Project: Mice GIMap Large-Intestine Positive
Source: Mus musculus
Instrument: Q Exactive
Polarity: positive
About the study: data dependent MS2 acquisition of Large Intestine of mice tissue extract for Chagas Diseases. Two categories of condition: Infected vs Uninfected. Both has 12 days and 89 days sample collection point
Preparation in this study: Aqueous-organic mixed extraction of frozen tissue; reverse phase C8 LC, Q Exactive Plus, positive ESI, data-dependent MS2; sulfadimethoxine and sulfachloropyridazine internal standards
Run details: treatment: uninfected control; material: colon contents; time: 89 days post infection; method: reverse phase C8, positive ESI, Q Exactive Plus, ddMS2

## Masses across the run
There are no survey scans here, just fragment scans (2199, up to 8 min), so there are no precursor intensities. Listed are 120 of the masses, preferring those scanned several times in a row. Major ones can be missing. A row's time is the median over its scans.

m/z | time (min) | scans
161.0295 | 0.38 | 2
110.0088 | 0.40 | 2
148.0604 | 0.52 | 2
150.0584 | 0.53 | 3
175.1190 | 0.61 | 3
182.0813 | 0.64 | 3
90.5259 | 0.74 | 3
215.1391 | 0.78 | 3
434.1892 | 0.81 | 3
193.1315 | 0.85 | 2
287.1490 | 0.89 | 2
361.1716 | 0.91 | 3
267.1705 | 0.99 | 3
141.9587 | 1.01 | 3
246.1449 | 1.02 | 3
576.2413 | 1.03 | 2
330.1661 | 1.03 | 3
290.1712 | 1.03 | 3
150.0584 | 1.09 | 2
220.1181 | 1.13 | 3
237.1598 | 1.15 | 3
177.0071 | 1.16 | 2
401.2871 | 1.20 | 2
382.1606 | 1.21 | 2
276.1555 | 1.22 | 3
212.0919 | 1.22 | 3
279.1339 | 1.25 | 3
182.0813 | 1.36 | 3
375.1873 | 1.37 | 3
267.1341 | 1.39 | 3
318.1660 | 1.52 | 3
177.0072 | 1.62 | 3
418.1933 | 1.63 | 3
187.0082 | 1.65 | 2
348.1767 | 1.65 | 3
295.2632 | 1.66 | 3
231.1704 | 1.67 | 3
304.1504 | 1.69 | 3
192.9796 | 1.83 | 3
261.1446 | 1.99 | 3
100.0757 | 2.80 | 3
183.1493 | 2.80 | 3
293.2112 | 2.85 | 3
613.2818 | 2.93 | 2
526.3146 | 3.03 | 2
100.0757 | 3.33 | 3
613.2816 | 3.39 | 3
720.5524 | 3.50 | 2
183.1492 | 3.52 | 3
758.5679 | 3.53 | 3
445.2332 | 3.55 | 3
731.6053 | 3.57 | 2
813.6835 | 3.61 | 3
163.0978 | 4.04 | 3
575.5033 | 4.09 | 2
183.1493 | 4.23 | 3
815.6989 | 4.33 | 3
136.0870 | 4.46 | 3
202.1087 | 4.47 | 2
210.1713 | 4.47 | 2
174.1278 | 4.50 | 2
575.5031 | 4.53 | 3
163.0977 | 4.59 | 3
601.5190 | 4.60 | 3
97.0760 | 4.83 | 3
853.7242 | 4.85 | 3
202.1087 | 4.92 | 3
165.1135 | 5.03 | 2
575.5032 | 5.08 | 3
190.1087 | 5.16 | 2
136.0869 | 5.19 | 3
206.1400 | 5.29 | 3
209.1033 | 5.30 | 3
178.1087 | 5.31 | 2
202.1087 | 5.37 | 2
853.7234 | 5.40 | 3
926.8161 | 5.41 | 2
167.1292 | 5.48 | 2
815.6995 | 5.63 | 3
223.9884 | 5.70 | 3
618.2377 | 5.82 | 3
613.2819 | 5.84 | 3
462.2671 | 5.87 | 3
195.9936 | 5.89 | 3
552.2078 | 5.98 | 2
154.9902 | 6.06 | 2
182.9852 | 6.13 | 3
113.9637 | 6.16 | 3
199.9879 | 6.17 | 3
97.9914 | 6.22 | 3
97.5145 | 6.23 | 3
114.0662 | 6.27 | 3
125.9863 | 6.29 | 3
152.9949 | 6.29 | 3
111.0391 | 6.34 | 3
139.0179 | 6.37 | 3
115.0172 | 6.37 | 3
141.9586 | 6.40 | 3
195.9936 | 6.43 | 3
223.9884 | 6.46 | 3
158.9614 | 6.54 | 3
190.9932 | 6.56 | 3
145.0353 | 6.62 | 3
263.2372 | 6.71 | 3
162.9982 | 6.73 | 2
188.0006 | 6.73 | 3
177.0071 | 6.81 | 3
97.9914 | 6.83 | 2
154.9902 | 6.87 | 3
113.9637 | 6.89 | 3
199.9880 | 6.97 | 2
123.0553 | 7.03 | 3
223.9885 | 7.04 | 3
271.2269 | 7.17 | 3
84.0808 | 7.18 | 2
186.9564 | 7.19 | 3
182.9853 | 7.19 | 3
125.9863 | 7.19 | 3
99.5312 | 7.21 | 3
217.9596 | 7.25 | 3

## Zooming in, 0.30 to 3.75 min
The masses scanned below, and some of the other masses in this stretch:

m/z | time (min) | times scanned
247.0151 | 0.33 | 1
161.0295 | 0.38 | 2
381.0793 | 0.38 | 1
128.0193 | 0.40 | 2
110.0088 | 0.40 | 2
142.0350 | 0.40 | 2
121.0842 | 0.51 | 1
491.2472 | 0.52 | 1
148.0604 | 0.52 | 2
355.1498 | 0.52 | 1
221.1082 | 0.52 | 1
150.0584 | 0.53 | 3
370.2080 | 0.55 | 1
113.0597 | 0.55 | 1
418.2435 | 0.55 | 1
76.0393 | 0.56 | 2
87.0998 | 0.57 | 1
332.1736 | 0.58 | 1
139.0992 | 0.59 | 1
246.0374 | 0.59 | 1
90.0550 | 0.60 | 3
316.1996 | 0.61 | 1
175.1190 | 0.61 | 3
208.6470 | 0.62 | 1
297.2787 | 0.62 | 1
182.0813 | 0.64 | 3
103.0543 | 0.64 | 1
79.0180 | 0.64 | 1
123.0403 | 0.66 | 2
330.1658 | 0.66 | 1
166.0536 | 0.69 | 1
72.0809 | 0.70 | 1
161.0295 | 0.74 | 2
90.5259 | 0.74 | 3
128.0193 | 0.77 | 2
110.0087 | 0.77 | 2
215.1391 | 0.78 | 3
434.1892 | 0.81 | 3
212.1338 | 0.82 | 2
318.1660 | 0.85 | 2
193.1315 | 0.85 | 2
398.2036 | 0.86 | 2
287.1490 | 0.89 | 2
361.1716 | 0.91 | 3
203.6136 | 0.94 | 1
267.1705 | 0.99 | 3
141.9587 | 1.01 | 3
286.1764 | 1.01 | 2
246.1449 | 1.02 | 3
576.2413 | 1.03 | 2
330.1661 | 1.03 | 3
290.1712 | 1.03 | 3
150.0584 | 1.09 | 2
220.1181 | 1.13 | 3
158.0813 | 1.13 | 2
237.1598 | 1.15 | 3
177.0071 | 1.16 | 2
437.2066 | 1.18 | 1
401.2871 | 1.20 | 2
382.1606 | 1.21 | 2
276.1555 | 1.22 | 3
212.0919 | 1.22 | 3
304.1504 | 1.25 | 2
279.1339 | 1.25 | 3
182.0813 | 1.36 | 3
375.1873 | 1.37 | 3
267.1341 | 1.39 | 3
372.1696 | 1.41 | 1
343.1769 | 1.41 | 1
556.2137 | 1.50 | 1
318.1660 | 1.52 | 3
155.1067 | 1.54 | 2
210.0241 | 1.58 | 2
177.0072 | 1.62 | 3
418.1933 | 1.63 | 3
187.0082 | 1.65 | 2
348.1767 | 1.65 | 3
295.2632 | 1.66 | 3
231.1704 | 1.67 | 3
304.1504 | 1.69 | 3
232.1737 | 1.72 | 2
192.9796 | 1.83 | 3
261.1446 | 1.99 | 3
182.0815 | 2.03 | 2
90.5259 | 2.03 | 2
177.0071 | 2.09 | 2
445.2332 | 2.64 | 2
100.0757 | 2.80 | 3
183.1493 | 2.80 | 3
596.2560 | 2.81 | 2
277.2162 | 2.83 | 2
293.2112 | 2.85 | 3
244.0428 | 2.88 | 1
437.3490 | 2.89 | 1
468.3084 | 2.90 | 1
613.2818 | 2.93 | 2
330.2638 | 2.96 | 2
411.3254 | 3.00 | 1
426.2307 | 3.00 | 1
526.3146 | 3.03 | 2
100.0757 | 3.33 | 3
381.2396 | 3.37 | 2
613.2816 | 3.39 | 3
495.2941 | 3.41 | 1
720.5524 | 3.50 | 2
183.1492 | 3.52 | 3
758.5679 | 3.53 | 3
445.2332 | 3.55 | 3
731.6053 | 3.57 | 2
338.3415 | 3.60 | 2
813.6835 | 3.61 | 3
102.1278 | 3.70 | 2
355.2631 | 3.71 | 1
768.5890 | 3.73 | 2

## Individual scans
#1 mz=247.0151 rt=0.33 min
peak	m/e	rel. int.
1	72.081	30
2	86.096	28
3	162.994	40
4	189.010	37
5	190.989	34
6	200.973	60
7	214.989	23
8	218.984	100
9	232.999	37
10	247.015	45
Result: Ranked ion formulas (unconfirmed): C6H12KN2O4S+, score 0.27. Neutral losses: C2H4 to 218.984, CH4O to 214.989, C2H6O to 200.973.

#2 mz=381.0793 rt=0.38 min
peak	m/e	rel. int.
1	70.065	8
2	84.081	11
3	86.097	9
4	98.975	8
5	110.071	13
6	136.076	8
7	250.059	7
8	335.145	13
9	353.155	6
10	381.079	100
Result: Small ions: 136.076 C8H10NO+, 110.071 C5H8N3+, 86.097 C5H12N+, 84.081 C5H10N+, 70.065 C4H8N+.

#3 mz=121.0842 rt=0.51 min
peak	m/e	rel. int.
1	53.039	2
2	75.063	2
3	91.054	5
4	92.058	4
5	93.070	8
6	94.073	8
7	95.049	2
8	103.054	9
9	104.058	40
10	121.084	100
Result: Composition C8H10N+; not identified further. What was isolated is the M+1 isotope of that ion.

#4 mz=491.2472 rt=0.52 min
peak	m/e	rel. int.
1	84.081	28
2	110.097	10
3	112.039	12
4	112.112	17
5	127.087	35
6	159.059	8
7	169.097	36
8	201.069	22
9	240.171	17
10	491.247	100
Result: Ranked ion formulas (unconfirmed): C28H35N4O2S+, score 0.19. Small ions: 169.097 C8H13N2O2+, 127.087 C6H11N2O+, 112.112 C7H14N+, 112.039 C5H6NO2+, 110.097 C7H12N+, 84.081 C5H10N+.

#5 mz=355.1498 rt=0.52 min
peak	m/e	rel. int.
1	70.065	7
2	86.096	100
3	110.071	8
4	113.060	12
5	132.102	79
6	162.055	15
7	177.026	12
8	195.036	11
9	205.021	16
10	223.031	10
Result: Small ions: 132.102 C6H14NO2+, 113.060 C6H9O2+, 110.071 C5H8N3+, 86.096 C5H12N+, 70.065 C4H8N+.

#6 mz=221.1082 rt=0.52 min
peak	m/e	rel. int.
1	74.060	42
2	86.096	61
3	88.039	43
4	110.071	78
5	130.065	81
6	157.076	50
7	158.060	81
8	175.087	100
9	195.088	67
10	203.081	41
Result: Small ions: 88.039 C3H6NO2+, 86.096 C5H12N+, 74.060 C3H8NO+.

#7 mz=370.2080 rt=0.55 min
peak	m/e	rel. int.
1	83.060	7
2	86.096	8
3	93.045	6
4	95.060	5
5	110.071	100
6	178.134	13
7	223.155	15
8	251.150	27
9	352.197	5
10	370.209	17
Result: Tentatively CC(C)CC(N)C(=O)NC(C(=O)NC(Cc1cnc[nH]1)C(=O)O)C(C)O or a related isomer (C16H27N5O5, [M+H]+).
Annotated peaks: 370.209 C16H28N5O5+ precursor; 352.197 C16H26N5O4+ loss of H2O; 251.150 C12H19N4O2+; 223.155 C11H19N4O+; 178.134 C10H16N3+; 110.071 C5H8N3+; 95.060 C5H7N2+; 93.045 C5H5N2+; 86.096 C5H12N+; 83.060 C4H7N2+

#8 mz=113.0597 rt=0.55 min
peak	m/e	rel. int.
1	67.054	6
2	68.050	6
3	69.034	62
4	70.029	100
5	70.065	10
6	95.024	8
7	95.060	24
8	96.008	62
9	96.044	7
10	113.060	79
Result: Ion C6H9O2+, likely [M+H]+ of C6H8O2; structure open.

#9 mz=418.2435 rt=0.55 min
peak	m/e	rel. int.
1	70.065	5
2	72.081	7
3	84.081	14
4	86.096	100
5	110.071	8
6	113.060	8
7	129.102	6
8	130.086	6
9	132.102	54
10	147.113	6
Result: Best ion formula, uncertain: C20H36NO8+.
Annotated peaks: 132.102 C6H14NO2+; 130.086 C6H12NO2+; 113.060 C6H9O2+; 86.096 C5H12N+; 84.081 C5H10N+; 72.081 C4H10N+; 70.065 C4H8N+

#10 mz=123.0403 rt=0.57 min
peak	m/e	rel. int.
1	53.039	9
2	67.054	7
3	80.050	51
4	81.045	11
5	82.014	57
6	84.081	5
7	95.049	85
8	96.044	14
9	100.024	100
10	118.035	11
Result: Likely magnesium adduct ion: MgC4H7N2O+.

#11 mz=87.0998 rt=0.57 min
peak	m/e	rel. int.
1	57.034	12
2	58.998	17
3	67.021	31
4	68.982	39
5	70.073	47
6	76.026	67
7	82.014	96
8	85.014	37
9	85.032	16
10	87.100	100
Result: Best ion formula, uncertain: C5H12N+. What was isolated is the M+1 isotope of that ion.

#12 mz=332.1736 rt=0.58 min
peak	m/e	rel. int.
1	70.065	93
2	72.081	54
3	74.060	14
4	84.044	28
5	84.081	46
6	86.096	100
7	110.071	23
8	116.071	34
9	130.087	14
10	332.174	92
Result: Ion C16H27KN3O2+, likely [M+K]+ of C16H27N3O2; structure open. Another ion of the same compound would help confirm this.
Annotated peaks: 332.174 C16H27KN3O2+ precursor; 130.087 C6H12NO2+; 116.071 C5H10NO2+; 110.071 C5H8N3+; 86.096 C5H12N+; 84.081 C5H10N+; 84.044 C4H6NO+; 74.060 C3H8NO+; 72.081 C4H10N+; 70.065 C4H8N+

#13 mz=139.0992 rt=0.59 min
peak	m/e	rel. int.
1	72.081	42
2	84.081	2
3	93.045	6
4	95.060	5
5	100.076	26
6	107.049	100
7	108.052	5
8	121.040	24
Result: Small ions: 100.076 C5H10NO+, 93.045 C5H5N2+, 72.081 C4H10N+.

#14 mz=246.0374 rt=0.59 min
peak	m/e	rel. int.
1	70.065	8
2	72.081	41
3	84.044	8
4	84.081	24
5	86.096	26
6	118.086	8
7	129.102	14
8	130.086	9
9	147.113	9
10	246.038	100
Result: Best ion formula, uncertain: C10H9NNaO5+. Another ion of the same compound would help confirm this. Some main peaks are unassigned, so the spectrum may be mixed.

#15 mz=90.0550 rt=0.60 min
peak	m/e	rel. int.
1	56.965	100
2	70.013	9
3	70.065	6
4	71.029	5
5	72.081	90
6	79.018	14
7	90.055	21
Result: Composition C3H8NO2+; not identified further. Some main peaks are unassigned, so the spectrum may be mixed.

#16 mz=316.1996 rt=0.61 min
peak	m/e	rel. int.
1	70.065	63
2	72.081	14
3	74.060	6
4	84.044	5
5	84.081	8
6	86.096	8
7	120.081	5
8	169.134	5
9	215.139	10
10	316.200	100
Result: Elutes with scan 12, and the two masses fit one molecule, C16H27N3O2, as [M+K]+ there and [M+Na]+ here. The ion is then C16H27N3NaO2+.
Annotated peaks: 316.200 C16H27N3NaO2+ precursor; 215.139 C11H18N3Na+•; 169.134 C9H17N2O+; 120.081 C8H10N+; 86.096 C5H12N+; 84.081 C5H10N+; 84.044 C4H6NO+; 74.060 C3H8NO+; 72.081 C4H10N+; 70.065 C4H8N+

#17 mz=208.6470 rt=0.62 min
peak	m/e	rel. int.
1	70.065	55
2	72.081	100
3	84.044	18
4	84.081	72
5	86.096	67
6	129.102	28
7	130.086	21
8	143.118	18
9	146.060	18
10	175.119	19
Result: Not annotated.

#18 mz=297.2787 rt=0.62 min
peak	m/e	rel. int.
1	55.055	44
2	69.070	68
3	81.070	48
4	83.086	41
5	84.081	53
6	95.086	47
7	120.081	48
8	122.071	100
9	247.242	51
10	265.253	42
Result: Neutral losses: CH4O to 265.253. Small ions: 95.086 C7H11+, 84.081 C5H10N+, 83.086 C6H11+, 81.070 C6H9+, 69.070 C5H9+, 55.055 C4H7+.

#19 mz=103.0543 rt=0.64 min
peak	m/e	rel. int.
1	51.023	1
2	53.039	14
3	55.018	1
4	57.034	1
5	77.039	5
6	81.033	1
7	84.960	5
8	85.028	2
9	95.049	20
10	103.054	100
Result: Composition C8H7+; not identified further.

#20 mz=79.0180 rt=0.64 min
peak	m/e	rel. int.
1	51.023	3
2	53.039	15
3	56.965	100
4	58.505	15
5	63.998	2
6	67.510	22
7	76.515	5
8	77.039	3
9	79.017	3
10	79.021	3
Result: Best ion formula, uncertain: C5H3O+. May be an in-source fragment. Some main peaks are unassigned, so the spectrum may be mixed.

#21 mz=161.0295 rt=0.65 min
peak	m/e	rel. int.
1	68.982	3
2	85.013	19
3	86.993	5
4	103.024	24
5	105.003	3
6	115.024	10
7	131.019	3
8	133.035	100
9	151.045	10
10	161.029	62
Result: Likely magnesium adduct ion: MgC4H9O5+.

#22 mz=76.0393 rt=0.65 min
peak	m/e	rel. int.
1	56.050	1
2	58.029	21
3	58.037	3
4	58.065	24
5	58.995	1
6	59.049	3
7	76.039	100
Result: Ion C2H6NO2+, likely [M+H]+ of C2H5NO2; structure open.

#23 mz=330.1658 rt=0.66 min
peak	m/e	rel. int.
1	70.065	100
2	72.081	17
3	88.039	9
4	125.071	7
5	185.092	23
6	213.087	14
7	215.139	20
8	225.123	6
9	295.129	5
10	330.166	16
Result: Tentatively Asp-Pro-Val, CC(C)C(NC(=O)C1CCCN1C(=O)C(N)CC(=O)O)C(=O)O or a related isomer (C14H23N3O6, [M+H]+).
Annotated peaks: 330.166 C14H24N3O6+ precursor; 295.129 C14H19N2O5+ loss of H2O + NH3; 225.123 C11H17N2O3+; 215.139 C10H19N2O3+; 213.087 C9H13N2O4+; 185.092 C8H13N2O3+; 125.071 C6H9N2O+; 88.039 C3H6NO2+; 72.081 C4H10N+; 70.065 C4H8N+

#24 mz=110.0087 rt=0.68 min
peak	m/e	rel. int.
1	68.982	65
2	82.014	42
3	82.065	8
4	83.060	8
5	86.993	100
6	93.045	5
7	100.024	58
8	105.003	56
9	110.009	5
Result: Likely magnesium adduct ion: MgC3H4NO2+.

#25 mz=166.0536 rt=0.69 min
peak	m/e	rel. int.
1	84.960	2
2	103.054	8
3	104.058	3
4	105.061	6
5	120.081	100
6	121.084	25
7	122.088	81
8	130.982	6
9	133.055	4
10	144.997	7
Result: Best ion formula, uncertain: C5H12NO3S+. The call may need more than this one scan. Some main peaks are unassigned, so the spectrum may be mixed.

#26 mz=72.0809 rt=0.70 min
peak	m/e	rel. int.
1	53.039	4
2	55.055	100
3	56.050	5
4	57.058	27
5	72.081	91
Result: Composition C4H10N+; not identified further. May be an in-source fragment.
Annotated peaks: 72.081 C4H10N+ precursor; 56.050 C3H6N+ loss of CH4; 55.055 C4H7+ loss of NH3

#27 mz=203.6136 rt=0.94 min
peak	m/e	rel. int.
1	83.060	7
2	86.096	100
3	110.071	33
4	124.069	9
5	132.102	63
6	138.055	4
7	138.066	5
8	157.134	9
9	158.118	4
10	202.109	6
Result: No annotation.

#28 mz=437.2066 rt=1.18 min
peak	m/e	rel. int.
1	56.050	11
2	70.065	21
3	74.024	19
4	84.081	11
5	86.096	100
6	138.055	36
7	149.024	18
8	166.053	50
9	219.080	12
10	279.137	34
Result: Ranked ion formulas (unconfirmed): C17H33N4O7S+, score 0.22. Small ions: 138.055 C7H8NO2+, 86.096 C5H12N+, 84.081 C5H10N+, 74.024 C2H4NO2+, 70.065 C4H8N+, 56.050 C3H6N+.

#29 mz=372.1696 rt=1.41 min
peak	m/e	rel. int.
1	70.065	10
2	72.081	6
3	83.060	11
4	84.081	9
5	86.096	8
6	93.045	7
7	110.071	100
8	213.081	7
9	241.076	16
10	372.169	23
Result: Ion C15H26N5O4S+, likely [M+H]+ of C15H25N5O4S; structure open.
Annotated peaks: 372.169 C15H26N5O4S+ precursor; 241.076 C9H13N4O2S+; 213.081 C8H13N4OS+; 110.071 C5H8N3+; 93.045 C5H5N2+; 86.096 C5H12N+; 84.081 C5H10N+; 83.060 C4H7N2+; 72.081 C4H10N+; 70.065 C4H8N+
Candidates for C15H25N5O4S [M+H]+, with the chance of each: CCC(C)C(NC(=O)C(CS)NC(=O)C(N)Cc1cnc[nH]1)C(=O)O 0.18; CC(C)CC(NC(=O)C(CS)NC(=O)C(N)Cc1cnc[nH]1)C(=O)O 0.05; none of these 0.77

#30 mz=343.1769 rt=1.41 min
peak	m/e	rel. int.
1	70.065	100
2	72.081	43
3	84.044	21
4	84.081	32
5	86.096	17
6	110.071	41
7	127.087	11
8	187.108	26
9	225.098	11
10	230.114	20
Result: Ranked ion formulas (unconfirmed): C18H23N4O3+, score 0.41. Small ions: 127.087 C6H11N2O+, 110.071 C5H8N3+, 86.096 C5H12N+, 84.081 C5H10N+, 84.044 C4H6NO+, 72.081 C4H10N+, 70.065 C4H8N+.

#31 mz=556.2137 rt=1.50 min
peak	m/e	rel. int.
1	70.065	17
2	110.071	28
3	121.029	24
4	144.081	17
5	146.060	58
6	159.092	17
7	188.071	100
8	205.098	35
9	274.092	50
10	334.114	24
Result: Ranked ion formulas (unconfirmed): C24H34N3O12+, score 0.22. Small ions: 159.092 C10H11N2+, 144.081 C10H10N+, 110.071 C5H8N3+, 70.065 C4H8N+.

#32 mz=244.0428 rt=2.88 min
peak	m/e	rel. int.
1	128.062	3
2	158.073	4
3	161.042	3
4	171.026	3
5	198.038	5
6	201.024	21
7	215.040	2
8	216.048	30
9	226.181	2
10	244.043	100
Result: Ion C13H10NO2S+, likely [M+H]+ of C13H9NO2S; structure open.
Annotated peaks: 244.043 C13H10NO2S+ precursor; 216.048 C12H10NOS+ loss of CO; 201.024 C11H7NOS+•; 198.038 C12H8NS+ loss of CH2O2; 171.026 C11H7S+ loss of C2H3NO2; 161.042 C10H9S+ loss of C3HNO2; 158.073 C11H10O+•

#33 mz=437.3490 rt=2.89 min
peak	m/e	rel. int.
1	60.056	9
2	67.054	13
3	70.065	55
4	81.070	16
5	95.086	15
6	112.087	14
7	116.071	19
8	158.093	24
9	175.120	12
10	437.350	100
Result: A weak lead: FA 18:2 amide of arginine, C24H44N4O3, [M+H]+.
Annotated peaks: 437.350 C24H45N4O3+ precursor; 175.120 C6H15N4O2+; 158.093 C6H12N3O2+; 116.071 C5H10NO2+; 112.087 C5H10N3+; 95.086 C7H11+; 81.070 C6H9+; 70.065 C4H8N+; 67.054 C5H7+

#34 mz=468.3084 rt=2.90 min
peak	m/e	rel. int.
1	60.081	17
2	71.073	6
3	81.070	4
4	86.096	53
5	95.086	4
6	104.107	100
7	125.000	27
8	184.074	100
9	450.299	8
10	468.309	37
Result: lysophosphatidylcholine; LPC 14:0; C22H46NO7P; [M+H]+.
Annotated peaks: 468.309 C22H47NO7P+ precursor; 450.299 C22H45NO6P+ loss of H2O; 184.074 C5H15NO4P+; 125.000 C2H6O4P+; 104.107 C5H14NO+; 95.086 C7H11+; 86.096 C5H12N+; 81.070 C6H9+; 60.081 C3H10N+

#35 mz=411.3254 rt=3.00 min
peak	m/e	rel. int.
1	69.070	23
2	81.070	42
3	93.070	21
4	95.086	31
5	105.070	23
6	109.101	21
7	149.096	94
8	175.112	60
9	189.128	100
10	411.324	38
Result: Small ions: 149.096 C10H13O+, 109.101 C8H13+, 105.070 C8H9+, 95.086 C7H11+, 93.070 C7H9+, 81.070 C6H9+, 69.070 C5H9+.

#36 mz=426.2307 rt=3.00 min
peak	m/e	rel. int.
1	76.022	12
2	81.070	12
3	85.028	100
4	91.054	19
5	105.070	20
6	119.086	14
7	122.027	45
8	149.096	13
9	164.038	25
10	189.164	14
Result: Ranked ion formulas (unconfirmed): C22H36NO5S+, score 0.90. If C22H36NO5S+: fragment formulas: 189.164 C14H21+, 164.038 C5H10NO3S+, 149.096 C10H13O+, 122.027 C3H8NO2S+, 119.086 C9H11+, 105.070 C8H9+, 91.054 C7H7+, 85.028 C4H5O2+, 81.070 C6H9+, 76.022 C2H6NS+.

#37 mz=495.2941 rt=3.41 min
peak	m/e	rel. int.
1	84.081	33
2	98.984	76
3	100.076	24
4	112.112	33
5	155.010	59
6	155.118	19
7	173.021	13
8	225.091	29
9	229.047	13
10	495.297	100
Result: Ion C28H39N4O4+, likely [M+H]+ of C28H38N4O4; structure open.
Annotated peaks: 495.297 C28H39N4O4+ precursor; 225.091 C15H13O2+; 155.118 C8H15N2O+; 112.112 C7H14N+; 100.076 C5H10NO+; 84.081 C5H10N+
Candidates for C28H38N4O4 [M+H]+, with the chance of each: O=C1CC2NCCCNCCCCN(CCCN1)C(=O)CCc1ccc(O)c(c1)Oc1ccc2cc1 (in silico) 0.17; O=C1CC2NCCCNCCCCN(CCCN1)C(=O)C(Cc1ccc(O)cc1)c1cc2ccc1O (in silico) 0.03; none of these 0.80

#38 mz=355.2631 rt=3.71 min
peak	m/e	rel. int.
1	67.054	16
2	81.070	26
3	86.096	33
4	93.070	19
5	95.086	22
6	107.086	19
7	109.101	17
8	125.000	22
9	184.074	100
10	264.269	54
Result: Small ions: 109.101 C8H13+, 107.086 C8H11+, 95.086 C7H11+, 93.070 C7H9+, 86.096 C5H12N+, 81.070 C6H9+, 67.054 C5H7+.

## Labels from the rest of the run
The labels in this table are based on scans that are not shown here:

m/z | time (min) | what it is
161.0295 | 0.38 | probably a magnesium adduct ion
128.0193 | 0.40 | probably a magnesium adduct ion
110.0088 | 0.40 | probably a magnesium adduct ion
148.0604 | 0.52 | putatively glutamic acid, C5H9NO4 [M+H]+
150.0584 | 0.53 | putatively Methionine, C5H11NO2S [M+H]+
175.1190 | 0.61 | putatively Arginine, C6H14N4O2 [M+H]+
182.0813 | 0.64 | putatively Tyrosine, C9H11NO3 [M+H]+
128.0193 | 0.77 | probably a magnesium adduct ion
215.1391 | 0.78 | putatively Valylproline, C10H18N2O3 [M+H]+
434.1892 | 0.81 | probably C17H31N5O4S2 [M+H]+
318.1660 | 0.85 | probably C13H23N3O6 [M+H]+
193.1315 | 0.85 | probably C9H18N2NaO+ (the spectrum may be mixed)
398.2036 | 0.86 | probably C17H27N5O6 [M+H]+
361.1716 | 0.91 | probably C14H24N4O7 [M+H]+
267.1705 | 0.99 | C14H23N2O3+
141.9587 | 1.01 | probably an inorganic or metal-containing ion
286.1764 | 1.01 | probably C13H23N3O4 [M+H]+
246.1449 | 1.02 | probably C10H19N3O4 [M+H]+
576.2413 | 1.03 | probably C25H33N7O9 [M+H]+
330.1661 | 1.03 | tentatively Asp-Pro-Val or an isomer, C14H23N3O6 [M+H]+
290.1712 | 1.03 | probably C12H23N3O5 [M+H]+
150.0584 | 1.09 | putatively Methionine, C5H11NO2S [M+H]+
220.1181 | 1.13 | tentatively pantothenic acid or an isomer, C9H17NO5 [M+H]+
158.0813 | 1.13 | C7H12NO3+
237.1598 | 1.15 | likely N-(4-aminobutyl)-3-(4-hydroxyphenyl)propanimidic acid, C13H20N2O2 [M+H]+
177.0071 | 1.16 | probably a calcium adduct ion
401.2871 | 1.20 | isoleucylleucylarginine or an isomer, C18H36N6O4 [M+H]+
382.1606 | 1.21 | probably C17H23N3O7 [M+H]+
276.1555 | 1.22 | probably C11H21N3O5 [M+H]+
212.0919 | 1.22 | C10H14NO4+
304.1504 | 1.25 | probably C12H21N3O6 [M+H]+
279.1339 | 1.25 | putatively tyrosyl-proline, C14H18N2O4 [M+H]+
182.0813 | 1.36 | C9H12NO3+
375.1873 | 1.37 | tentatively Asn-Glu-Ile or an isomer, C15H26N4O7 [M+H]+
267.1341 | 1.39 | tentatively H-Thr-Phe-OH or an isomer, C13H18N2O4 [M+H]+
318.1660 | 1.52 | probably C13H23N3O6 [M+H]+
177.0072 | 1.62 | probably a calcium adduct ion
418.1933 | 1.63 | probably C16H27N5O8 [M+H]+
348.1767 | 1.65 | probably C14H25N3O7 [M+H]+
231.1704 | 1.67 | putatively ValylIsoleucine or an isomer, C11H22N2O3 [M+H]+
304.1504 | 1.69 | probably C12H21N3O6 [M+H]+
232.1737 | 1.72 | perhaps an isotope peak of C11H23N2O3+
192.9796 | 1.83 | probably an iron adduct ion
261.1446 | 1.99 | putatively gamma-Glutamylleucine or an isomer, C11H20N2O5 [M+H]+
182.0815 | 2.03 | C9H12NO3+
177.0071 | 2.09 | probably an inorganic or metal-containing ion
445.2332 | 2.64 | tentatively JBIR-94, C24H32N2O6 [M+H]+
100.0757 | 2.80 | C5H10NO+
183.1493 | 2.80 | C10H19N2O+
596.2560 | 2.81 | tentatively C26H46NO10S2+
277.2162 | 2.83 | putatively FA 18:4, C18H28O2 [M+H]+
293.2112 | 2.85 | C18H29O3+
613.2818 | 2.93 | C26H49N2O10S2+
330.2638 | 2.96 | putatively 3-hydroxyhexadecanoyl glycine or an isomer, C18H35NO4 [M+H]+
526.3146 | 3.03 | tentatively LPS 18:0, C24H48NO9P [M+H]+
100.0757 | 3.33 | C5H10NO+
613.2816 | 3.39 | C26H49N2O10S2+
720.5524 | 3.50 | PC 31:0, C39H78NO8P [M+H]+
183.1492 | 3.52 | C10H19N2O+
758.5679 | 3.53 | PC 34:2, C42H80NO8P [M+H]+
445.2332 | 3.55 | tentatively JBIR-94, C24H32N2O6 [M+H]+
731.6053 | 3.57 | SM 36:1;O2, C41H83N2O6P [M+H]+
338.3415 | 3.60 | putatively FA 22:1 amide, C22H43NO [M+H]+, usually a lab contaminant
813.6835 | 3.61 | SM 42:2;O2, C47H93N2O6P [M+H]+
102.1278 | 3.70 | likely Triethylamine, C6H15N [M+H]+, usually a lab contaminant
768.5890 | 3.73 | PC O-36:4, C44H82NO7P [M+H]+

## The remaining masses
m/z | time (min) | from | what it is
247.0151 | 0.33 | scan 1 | unknown
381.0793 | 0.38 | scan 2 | unknown
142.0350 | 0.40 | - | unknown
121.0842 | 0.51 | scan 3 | perhaps an isotope peak of C8H10N+
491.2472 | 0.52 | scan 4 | unknown
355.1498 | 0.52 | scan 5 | unknown
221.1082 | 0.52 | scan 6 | unknown
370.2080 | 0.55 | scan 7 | tentatively CC(C)CC(N)C(=O)NC(C(=O)NC(Cc1cnc[nH]1)C(=O)O)C(C)O or an isomer, C16H27N5O5 [M+H]+
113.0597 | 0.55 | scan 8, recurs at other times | probably C6H8O2 [M+H]+ (perhaps background, or a peak's tail)
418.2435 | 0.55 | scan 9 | tentatively C20H36NO8+
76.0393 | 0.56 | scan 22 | probably C2H5NO2 [M+H]+
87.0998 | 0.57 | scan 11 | perhaps an isotope peak of C5H12N+
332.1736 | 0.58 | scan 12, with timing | probably [M+K]+ of the molecule that gives 316.1996 (C16H27N3O2)
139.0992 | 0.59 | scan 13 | unknown
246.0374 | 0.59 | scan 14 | tentatively C10H9NNaO5+ (the spectrum may be mixed)
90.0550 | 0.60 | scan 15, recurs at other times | probably C3H8NO2+ (the spectrum may be mixed) (perhaps background, or a peak's tail)
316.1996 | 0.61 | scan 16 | probably C16H27N3O2 [M+Na]+
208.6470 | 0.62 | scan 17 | unknown
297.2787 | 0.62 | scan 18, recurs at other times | unknown (perhaps background, or a peak's tail)
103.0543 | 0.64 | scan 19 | probably C8H7+
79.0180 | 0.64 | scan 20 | tentatively C5H3O+ (the spectrum may be mixed)
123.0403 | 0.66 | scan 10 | probably a magnesium adduct ion
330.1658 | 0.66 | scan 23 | tentatively Asp-Pro-Val or an isomer, C14H23N3O6 [M+H]+
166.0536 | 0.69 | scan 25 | tentatively C5H12NO3S+ (the spectrum may be mixed)
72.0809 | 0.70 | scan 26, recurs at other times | C4H10N+ (perhaps background, or a peak's tail)
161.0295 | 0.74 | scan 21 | probably a magnesium adduct ion
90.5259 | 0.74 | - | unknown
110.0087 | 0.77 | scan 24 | probably a magnesium adduct ion
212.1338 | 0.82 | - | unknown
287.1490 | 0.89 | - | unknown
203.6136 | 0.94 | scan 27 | unknown
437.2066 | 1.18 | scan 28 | unknown
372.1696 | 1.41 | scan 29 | probably C15H25N5O4S [M+H]+
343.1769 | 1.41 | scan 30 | unknown
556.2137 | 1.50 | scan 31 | unknown
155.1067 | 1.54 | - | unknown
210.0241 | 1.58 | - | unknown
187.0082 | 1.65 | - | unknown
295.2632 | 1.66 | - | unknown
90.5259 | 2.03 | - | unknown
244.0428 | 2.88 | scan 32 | probably C13H9NO2S [M+H]+
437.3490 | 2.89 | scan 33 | tentatively FA 18:2 amide of arginine, C24H44N4O3 [M+H]+
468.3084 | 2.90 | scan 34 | LPC 14:0, C22H46NO7P [M+H]+
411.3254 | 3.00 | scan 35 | unknown
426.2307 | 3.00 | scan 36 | unknown
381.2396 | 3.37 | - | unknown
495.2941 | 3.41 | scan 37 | probably C28H38N4O4 [M+H]+
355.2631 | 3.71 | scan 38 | unknown

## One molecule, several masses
- At 0.61 min, 2 masses probably come from one molecule, C16H27N3O2: 316.1996 [M+Na]+ and 332.1736 [M+K]+.